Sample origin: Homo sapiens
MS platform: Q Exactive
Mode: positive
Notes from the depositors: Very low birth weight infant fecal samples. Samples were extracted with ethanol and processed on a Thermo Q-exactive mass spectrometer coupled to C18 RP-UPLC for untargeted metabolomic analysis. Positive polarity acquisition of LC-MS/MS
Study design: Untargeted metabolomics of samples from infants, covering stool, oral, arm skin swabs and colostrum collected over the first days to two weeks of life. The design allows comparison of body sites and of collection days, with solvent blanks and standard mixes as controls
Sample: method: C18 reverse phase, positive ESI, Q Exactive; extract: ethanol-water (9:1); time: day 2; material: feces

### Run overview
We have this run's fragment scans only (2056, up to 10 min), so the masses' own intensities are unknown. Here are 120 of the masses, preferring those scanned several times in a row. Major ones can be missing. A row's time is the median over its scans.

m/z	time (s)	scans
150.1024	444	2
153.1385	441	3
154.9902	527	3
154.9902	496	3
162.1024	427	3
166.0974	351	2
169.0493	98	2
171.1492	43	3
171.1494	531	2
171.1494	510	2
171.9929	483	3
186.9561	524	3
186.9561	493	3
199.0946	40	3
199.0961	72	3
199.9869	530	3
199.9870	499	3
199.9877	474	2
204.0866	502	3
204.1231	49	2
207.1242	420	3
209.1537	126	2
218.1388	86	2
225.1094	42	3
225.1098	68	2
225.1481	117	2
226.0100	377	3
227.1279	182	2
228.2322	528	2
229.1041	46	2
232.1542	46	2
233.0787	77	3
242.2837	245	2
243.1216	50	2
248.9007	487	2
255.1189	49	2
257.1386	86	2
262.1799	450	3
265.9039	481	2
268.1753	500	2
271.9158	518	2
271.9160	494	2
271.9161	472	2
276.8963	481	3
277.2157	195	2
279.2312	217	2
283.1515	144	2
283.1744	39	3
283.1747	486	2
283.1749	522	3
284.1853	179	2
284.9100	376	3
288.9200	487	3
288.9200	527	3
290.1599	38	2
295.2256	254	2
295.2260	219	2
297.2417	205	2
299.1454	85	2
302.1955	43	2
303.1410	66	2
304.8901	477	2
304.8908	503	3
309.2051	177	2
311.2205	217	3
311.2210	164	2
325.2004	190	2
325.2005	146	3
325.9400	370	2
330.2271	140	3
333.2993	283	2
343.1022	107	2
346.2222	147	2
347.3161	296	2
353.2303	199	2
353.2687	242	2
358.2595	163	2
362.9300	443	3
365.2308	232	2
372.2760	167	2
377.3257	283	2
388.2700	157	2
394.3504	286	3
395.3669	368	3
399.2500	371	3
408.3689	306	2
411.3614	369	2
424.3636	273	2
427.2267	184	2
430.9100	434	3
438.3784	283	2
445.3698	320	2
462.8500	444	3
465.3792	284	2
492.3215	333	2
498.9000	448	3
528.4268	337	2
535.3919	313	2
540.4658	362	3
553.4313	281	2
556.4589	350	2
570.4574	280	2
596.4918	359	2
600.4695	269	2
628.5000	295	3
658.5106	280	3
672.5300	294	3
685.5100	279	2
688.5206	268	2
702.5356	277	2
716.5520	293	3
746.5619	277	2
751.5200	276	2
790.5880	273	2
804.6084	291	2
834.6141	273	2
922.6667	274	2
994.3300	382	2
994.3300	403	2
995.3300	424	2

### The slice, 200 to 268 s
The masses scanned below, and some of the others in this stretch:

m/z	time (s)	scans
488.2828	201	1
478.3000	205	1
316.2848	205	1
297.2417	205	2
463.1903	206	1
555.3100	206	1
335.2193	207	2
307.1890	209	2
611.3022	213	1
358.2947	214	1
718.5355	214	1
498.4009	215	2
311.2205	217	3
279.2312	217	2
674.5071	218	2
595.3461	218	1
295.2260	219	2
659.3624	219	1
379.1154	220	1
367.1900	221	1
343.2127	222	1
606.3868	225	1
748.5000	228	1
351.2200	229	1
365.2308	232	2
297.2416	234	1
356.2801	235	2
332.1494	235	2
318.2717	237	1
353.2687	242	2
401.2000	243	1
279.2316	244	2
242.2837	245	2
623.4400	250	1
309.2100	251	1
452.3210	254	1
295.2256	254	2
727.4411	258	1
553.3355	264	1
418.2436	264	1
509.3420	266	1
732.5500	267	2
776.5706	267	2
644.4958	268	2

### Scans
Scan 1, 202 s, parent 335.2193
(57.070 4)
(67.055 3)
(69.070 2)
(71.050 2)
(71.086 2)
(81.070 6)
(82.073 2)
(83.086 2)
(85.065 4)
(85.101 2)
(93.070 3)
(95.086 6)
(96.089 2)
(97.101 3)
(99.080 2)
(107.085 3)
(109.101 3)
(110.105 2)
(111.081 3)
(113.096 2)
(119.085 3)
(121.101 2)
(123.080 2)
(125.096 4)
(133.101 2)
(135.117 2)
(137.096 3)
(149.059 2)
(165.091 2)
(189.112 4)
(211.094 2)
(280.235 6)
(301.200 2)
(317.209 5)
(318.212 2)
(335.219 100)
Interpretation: Ion formula probably C18H32NaO4+.
Peak assignments: 57.070 C4H9+; 67.055 C5H7+; 69.070 C5H9+; 71.050 C4H7O+; 71.086 C5H11+; 81.070 C6H9+; 83.086 C6H11+; 85.065 C5H9O+; 85.101 C6H13+; 93.070 C7H9+; 95.086 C7H11+; 97.101 C7H13+; 99.080 C6H11O+; 107.085 C8H11+; 109.101 C8H13+; 111.081 C7H11O+; 113.096 C7H13O+; 119.085 C9H11+; 121.101 C9H13+; 123.080 C8H11O+; 125.096 C8H13O+; 133.101 C10H13+; 135.117 C10H15+; 137.096 C9H13O+; 149.059 C9H9O2+; 165.091 C10H13O2+; 189.112 C9H17O4+; 211.094 C9H16NaO4+; 317.209 C18H30NaO3+ (H2O lost); 335.219 C18H32NaO4+ precursor

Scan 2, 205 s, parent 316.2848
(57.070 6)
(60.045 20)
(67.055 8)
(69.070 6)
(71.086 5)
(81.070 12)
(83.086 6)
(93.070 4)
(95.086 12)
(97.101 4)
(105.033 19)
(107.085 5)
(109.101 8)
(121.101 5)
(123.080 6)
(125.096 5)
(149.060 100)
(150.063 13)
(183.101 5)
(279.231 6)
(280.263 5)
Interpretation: Ion formula probably C18H38NO3+.

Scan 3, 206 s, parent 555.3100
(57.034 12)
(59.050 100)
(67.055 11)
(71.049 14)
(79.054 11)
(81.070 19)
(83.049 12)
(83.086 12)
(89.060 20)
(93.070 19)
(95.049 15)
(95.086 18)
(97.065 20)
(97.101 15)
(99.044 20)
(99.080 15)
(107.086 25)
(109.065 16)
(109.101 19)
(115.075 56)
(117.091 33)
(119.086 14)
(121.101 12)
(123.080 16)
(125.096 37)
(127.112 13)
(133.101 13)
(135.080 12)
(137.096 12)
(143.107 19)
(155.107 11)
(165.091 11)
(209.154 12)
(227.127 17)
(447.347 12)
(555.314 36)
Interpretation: Ion formula probably C27H48NaO10+. Another ion of the same compound would help confirm this.
Peak assignments: 57.034 C3H5O+; 59.050 C3H7O+; 67.055 C5H7+; 71.049 C4H7O+; 79.054 C6H7+; 81.070 C6H9+; 83.049 C5H7O+; 83.086 C6H11+; 89.060 C4H9O2+; 93.070 C7H9+; 95.049 C6H7O+; 95.086 C7H11+; 97.065 C6H9O+; 97.101 C7H13+; 99.044 C5H7O2+; 99.080 C6H11O+; 107.086 C8H11+; 109.065 C7H9O+; 109.101 C8H13+; 115.075 C6H11O2+; 117.091 C6H13O2+; 119.086 C9H11+; 121.101 C9H13+; 123.080 C8H11O+; 125.096 C8H13O+; 127.112 C8H15O+; 133.101 C10H13+; 135.080 C9H11O+; 137.096 C9H13O+; 143.107 C8H15O2+; 155.107 C9H15O2+; 165.091 C10H13O2+; 209.154 C13H21O2+; 227.127 C12H19O4+; 555.314 C27H48NaO10+ precursor

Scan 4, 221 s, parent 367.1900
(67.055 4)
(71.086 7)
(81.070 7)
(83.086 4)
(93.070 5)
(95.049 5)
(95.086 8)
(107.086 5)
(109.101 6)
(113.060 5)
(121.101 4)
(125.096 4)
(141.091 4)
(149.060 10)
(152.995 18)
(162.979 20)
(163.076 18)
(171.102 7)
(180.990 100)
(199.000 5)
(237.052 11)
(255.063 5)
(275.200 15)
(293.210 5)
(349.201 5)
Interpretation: C16H32O7P+; most likely C16H31O7P as [M+H]+. No structure assigned.
Peak assignments: 67.055 C5H7+; 71.086 C5H11+; 81.070 C6H9+; 83.086 C6H11+; 93.070 C7H9+; 95.049 C6H7O+; 95.086 C7H11+; 107.086 C8H11+; 109.101 C8H13+; 113.060 C6H9O2+; 121.101 C9H13+; 125.096 C8H13O+; 141.091 C8H13O2+; 149.060 C9H9O2+; 152.995 C3H6O5P+; 162.979 C4H4O5P+; 163.076 C10H11O2+; 171.102 C9H15O3+; 180.990 C4H6O6P+; 199.000 C4H8O7P+; 237.052 C8H14O6P+; 255.063 C8H16O7P+

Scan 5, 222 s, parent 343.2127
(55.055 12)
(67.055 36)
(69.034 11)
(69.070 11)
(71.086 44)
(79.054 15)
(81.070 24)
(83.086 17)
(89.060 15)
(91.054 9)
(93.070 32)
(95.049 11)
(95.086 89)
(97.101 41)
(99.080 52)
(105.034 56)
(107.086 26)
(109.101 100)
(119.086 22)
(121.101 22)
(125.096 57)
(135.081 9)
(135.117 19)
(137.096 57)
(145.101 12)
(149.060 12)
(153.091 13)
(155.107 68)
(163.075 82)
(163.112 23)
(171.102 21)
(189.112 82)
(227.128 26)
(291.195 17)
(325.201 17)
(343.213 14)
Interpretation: C18H31O6+; most likely C18H30O6 as [M+H]+. No structure assigned.
Peak assignments: 55.055 C4H7+; 67.055 C5H7+; 69.034 C4H5O+; 69.070 C5H9+; 71.086 C5H11+; 79.054 C6H7+; 81.070 C6H9+; 83.086 C6H11+; 89.060 C4H9O2+; 91.054 C7H7+; 93.070 C7H9+; 95.049 C6H7O+; 95.086 C7H11+; 97.101 C7H13+; 99.080 C6H11O+; 105.034 C7H5O+; 107.086 C8H11+; 109.101 C8H13+; 119.086 C9H11+; 121.101 C9H13+; 125.096 C8H13O+; 135.081 C9H11O+; 135.117 C10H15+; 137.096 C9H13O+; 145.101 C11H13+; 149.060 C9H9O2+; 153.091 C9H13O2+; 155.107 C9H15O2+; 163.075 C10H11O2+; 163.112 C11H15O+; 171.102 C9H15O3+; 189.112 C9H17O4+; 227.128 C12H19O4+; 325.201 C18H29O5+ (H2O lost); 343.213 C18H31O6+ precursor

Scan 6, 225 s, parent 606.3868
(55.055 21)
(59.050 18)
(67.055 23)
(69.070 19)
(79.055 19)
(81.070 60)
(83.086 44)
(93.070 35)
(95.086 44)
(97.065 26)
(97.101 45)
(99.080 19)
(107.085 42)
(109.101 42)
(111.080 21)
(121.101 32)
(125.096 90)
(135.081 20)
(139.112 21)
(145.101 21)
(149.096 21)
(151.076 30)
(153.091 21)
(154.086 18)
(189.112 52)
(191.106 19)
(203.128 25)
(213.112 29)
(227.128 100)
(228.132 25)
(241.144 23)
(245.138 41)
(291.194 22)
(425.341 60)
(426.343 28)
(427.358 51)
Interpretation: Fragments with one fitting formula: 145.101 C11H13+, 121.101 C9H13+, 109.101 C8H13+, 107.085 C8H11+, 97.101 C7H13+, 95.086 C7H11+, 93.070 C7H9+, 83.086 C6H11+, 81.070 C6H9+, 79.055 C6H7+, 69.070 C5H9+, 67.055 C5H7+, 59.050 C3H7O+, 55.055 C4H7+.

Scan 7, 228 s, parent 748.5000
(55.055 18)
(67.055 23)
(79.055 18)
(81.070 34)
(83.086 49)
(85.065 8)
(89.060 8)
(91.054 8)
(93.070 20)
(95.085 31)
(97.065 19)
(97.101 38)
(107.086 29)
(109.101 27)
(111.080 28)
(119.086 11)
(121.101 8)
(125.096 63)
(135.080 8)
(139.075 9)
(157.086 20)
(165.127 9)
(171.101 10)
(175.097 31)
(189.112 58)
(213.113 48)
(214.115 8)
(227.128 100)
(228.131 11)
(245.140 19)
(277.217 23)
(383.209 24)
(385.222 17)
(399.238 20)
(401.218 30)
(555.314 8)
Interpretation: Fragments with one fitting formula: 157.086 C8H13O3+, 121.101 C9H13+, 119.086 C9H11+, 109.101 C8H13+, 107.086 C8H11+, 97.101 C7H13+, 95.085 C7H11+, 93.070 C7H9+, 91.054 C7H7+, 89.060 C4H9O2+, 85.065 C5H9O+, 83.086 C6H11+, 81.070 C6H9+, 79.055 C6H7+, 67.055 C5H7+, 55.055 C4H7+. Candidate ion formulas, none certain: C42H70NO10+ 0.19.

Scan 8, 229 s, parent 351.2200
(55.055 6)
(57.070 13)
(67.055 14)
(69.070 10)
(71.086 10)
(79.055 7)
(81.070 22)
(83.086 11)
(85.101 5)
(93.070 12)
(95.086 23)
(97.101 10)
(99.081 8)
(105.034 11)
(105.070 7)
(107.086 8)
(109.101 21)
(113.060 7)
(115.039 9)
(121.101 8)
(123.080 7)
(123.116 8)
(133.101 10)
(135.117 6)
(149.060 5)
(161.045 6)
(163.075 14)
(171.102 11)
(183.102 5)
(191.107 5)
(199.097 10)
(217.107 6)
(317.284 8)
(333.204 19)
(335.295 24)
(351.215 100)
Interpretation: Fragments with one fitting formula: 135.117 C10H15+, 133.101 C10H13+, 123.116 C9H15+, 121.101 C9H13+, 115.039 C5H7O3+, 109.101 C8H13+, 107.086 C8H11+, 105.070 C8H9+, 97.101 C7H13+, 95.086 C7H11+, 93.070 C7H9+, 85.101 C6H13+, 83.086 C6H11+, 81.070 C6H9+, 79.055 C6H7+, 71.086 C5H11+, 69.070 C5H9+, 67.055 C5H7+, 57.070 C4H9+, 55.055 C4H7+.

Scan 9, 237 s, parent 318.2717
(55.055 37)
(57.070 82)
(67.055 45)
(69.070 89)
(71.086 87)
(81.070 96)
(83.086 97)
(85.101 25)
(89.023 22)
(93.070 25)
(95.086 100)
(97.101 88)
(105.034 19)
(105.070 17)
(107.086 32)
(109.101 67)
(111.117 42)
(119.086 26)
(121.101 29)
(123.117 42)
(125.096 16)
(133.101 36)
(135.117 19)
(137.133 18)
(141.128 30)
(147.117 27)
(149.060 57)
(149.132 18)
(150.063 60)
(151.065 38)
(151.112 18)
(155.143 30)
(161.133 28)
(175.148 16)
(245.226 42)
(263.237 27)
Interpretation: Fragments with one fitting formula: 111.117 C8H15+, 109.101 C8H13+, 107.086 C8H11+, 105.070 C8H9+, 97.101 C7H13+, 95.086 C7H11+, 93.070 C7H9+, 89.023 C3H5O3+, 85.101 C6H13+, 83.086 C6H11+, 81.070 C6H9+, 71.086 C5H11+, 69.070 C5H9+, 67.055 C5H7+, 57.070 C4H9+, 55.055 C4H7+.

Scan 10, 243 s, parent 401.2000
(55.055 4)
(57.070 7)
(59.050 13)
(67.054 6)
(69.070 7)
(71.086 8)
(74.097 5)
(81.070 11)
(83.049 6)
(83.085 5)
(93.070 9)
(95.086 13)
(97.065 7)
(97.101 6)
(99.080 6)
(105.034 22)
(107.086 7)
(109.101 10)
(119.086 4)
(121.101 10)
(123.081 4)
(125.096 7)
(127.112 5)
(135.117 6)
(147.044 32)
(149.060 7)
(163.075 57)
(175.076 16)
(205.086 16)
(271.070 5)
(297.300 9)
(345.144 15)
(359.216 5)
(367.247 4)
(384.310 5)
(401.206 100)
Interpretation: Fragments with one fitting formula: 135.117 C10H15+, 125.096 C8H13O+, 121.101 C9H13+, 119.086 C9H11+, 109.101 C8H13+, 107.086 C8H11+, 97.101 C7H13+, 97.065 C6H9O+, 95.086 C7H11+, 93.070 C7H9+, 83.085 C6H11+, 81.070 C6H9+, 74.097 C4H12N+, 71.086 C5H11+, 69.070 C5H9+, 67.054 C5H7+, 59.050 C3H7O+, 57.070 C4H9+, 55.055 C4H7+. Candidate ion formulas, none certain: C20H33O6S+ 0.14.

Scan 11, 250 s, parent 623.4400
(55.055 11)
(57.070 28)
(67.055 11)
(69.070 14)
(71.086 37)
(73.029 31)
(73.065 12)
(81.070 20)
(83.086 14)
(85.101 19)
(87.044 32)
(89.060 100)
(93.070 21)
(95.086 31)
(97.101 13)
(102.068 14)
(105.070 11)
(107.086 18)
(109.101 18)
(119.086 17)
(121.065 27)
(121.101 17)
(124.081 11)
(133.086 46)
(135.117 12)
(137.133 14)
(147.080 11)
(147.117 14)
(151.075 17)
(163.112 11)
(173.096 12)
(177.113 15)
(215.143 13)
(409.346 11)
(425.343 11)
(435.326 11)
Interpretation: Fragments with one fitting formula: 163.112 C11H15O+, 147.117 C11H15+, 137.133 C10H17+, 135.117 C10H15+, 121.101 C9H13+, 119.086 C9H11+, 109.101 C8H13+, 107.086 C8H11+, 105.070 C8H9+, 97.101 C7H13+, 95.086 C7H11+, 93.070 C7H9+, 89.060 C4H9O2+, 87.044 C4H7O2+, 85.101 C6H13+, 83.086 C6H11+, 81.070 C6H9+, 73.065 C4H9O+, 73.029 C3H5O2+, 71.086 C5H11+, 69.070 C5H9+, 67.055 C5H7+, 57.070 C4H9+, 55.055 C4H7+.

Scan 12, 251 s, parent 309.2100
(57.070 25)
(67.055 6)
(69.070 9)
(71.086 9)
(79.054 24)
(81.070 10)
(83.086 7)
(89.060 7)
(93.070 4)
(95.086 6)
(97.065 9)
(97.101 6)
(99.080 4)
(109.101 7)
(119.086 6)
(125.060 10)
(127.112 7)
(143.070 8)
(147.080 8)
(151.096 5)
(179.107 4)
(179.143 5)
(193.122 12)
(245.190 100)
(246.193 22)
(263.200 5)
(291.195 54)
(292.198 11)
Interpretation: Fragments with one fitting formula: 119.086 C9H11+, 109.101 C8H13+, 97.101 C7H13+, 95.086 C7H11+, 89.060 C4H9O2+, 83.086 C6H11+, 81.070 C6H9+, 79.054 C6H7+, 71.086 C5H11+, 69.070 C5H9+, 67.055 C5H7+, 57.070 C4H9+.

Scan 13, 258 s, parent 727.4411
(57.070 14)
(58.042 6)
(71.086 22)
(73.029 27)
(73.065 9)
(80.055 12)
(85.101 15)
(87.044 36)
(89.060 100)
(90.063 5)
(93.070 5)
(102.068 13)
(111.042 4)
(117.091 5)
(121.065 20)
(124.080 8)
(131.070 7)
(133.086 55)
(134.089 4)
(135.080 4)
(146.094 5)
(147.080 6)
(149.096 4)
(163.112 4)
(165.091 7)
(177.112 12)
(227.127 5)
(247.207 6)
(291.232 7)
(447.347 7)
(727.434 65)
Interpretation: Fragments with one fitting formula: 89.060 C4H9O2+, 87.044 C4H7O2+, 85.101 C6H13+, 73.029 C3H5O2+, 71.086 C5H11+, 57.070 C4H9+. Candidate ion formulas, none certain: C42H63O10+ 0.19.

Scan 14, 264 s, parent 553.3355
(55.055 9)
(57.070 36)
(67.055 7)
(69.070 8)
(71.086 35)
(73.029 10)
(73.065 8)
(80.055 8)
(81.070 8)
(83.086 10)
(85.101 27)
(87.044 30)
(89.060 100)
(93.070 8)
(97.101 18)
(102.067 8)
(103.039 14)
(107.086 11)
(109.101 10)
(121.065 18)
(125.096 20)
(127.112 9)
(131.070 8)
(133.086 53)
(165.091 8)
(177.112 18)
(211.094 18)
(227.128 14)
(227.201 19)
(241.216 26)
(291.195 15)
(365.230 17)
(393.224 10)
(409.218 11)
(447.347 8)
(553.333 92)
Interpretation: Ion formula probably C28H50NaO9+.
Peak assignments: 55.055 C4H7+; 57.070 C4H9+; 67.055 C5H7+; 69.070 C5H9+; 71.086 C5H11+; 73.029 C3H5O2+; 73.065 C4H9O+; 81.070 C6H9+; 83.086 C6H11+; 85.101 C6H13+; 87.044 C4H7O2+; 89.060 C4H9O2+; 93.070 C7H9+; 97.101 C7H13+; 103.039 C4H7O3+; 107.086 C8H11+; 109.101 C8H13+; 121.065 C8H9O+; 125.096 C8H13O+; 127.112 C8H15O+; 131.070 C6H11O3+; 133.086 C6H13O3+; 165.091 C10H13O2+; 177.112 C8H17O4+; 211.094 C9H16NaO4+; 227.128 C12H19O4+; 227.201 C14H27O2+; 241.216 C15H29O2+; 291.195 C18H27O3+; 393.224 C20H34NaO6+; 409.218 C20H34NaO7+; 447.347 C26H48NaO4+; 553.333 C28H50NaO9+ precursor

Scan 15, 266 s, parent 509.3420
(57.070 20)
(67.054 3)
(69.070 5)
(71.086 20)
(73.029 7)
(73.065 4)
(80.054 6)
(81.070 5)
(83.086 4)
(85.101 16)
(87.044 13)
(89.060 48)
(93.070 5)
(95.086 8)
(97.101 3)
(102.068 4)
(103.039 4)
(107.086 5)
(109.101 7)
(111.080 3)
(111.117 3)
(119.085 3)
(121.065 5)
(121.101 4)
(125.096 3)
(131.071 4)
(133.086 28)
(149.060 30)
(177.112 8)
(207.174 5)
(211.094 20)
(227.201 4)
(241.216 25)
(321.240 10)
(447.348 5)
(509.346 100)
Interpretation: Fragments with one fitting formula: 131.071 C6H11O3+, 121.101 C9H13+, 119.085 C9H11+, 111.117 C8H15+, 109.101 C8H13+, 107.086 C8H11+, 103.039 C4H7O3+, 97.101 C7H13+, 95.086 C7H11+, 93.070 C7H9+, 89.060 C4H9O2+, 87.044 C4H7O2+, 85.101 C6H13+, 83.086 C6H11+, 81.070 C6H9+, 73.065 C4H9O+, 73.029 C3H5O2+, 71.086 C5H11+, 69.070 C5H9+, 67.054 C5H7+, 57.070 C4H9+. Candidate ion formulas, none certain: C24H49N2O9+ 0.16.

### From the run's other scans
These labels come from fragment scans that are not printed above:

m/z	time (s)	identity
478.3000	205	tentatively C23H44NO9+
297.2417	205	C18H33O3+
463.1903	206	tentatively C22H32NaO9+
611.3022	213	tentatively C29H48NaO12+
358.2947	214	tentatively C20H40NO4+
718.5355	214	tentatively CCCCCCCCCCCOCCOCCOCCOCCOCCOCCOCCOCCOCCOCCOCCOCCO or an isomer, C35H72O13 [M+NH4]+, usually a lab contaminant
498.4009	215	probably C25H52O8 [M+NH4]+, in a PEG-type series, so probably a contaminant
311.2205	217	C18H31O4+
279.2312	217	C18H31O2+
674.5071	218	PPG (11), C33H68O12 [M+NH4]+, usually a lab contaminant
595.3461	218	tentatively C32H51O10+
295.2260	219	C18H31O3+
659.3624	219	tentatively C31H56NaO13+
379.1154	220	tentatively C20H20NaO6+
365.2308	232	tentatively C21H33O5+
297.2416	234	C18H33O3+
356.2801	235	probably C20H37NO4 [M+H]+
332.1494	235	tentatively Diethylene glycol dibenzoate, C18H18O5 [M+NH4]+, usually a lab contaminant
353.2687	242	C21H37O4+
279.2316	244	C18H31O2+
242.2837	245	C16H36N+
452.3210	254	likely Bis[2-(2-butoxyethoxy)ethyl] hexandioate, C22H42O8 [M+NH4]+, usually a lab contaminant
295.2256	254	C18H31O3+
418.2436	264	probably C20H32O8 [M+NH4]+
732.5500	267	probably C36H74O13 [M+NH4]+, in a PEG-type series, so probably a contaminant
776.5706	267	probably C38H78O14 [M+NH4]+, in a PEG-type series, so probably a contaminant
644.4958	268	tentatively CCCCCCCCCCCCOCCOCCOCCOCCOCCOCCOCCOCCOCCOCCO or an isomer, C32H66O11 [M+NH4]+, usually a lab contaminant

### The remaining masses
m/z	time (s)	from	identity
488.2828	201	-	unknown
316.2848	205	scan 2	tentatively C18H38NO3+
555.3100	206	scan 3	tentatively C27H48NaO10+
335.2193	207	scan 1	tentatively C18H32NaO4+
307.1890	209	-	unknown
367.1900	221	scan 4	probably C16H31O7P [M+H]+
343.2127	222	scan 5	probably C18H30O6 [M+H]+
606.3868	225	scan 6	unknown
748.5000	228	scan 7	unknown
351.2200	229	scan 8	unknown
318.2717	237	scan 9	unknown
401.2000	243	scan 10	unknown
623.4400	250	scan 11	unknown
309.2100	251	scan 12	unknown
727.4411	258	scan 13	unknown
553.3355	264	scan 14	tentatively C28H50NaO9+
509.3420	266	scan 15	unknown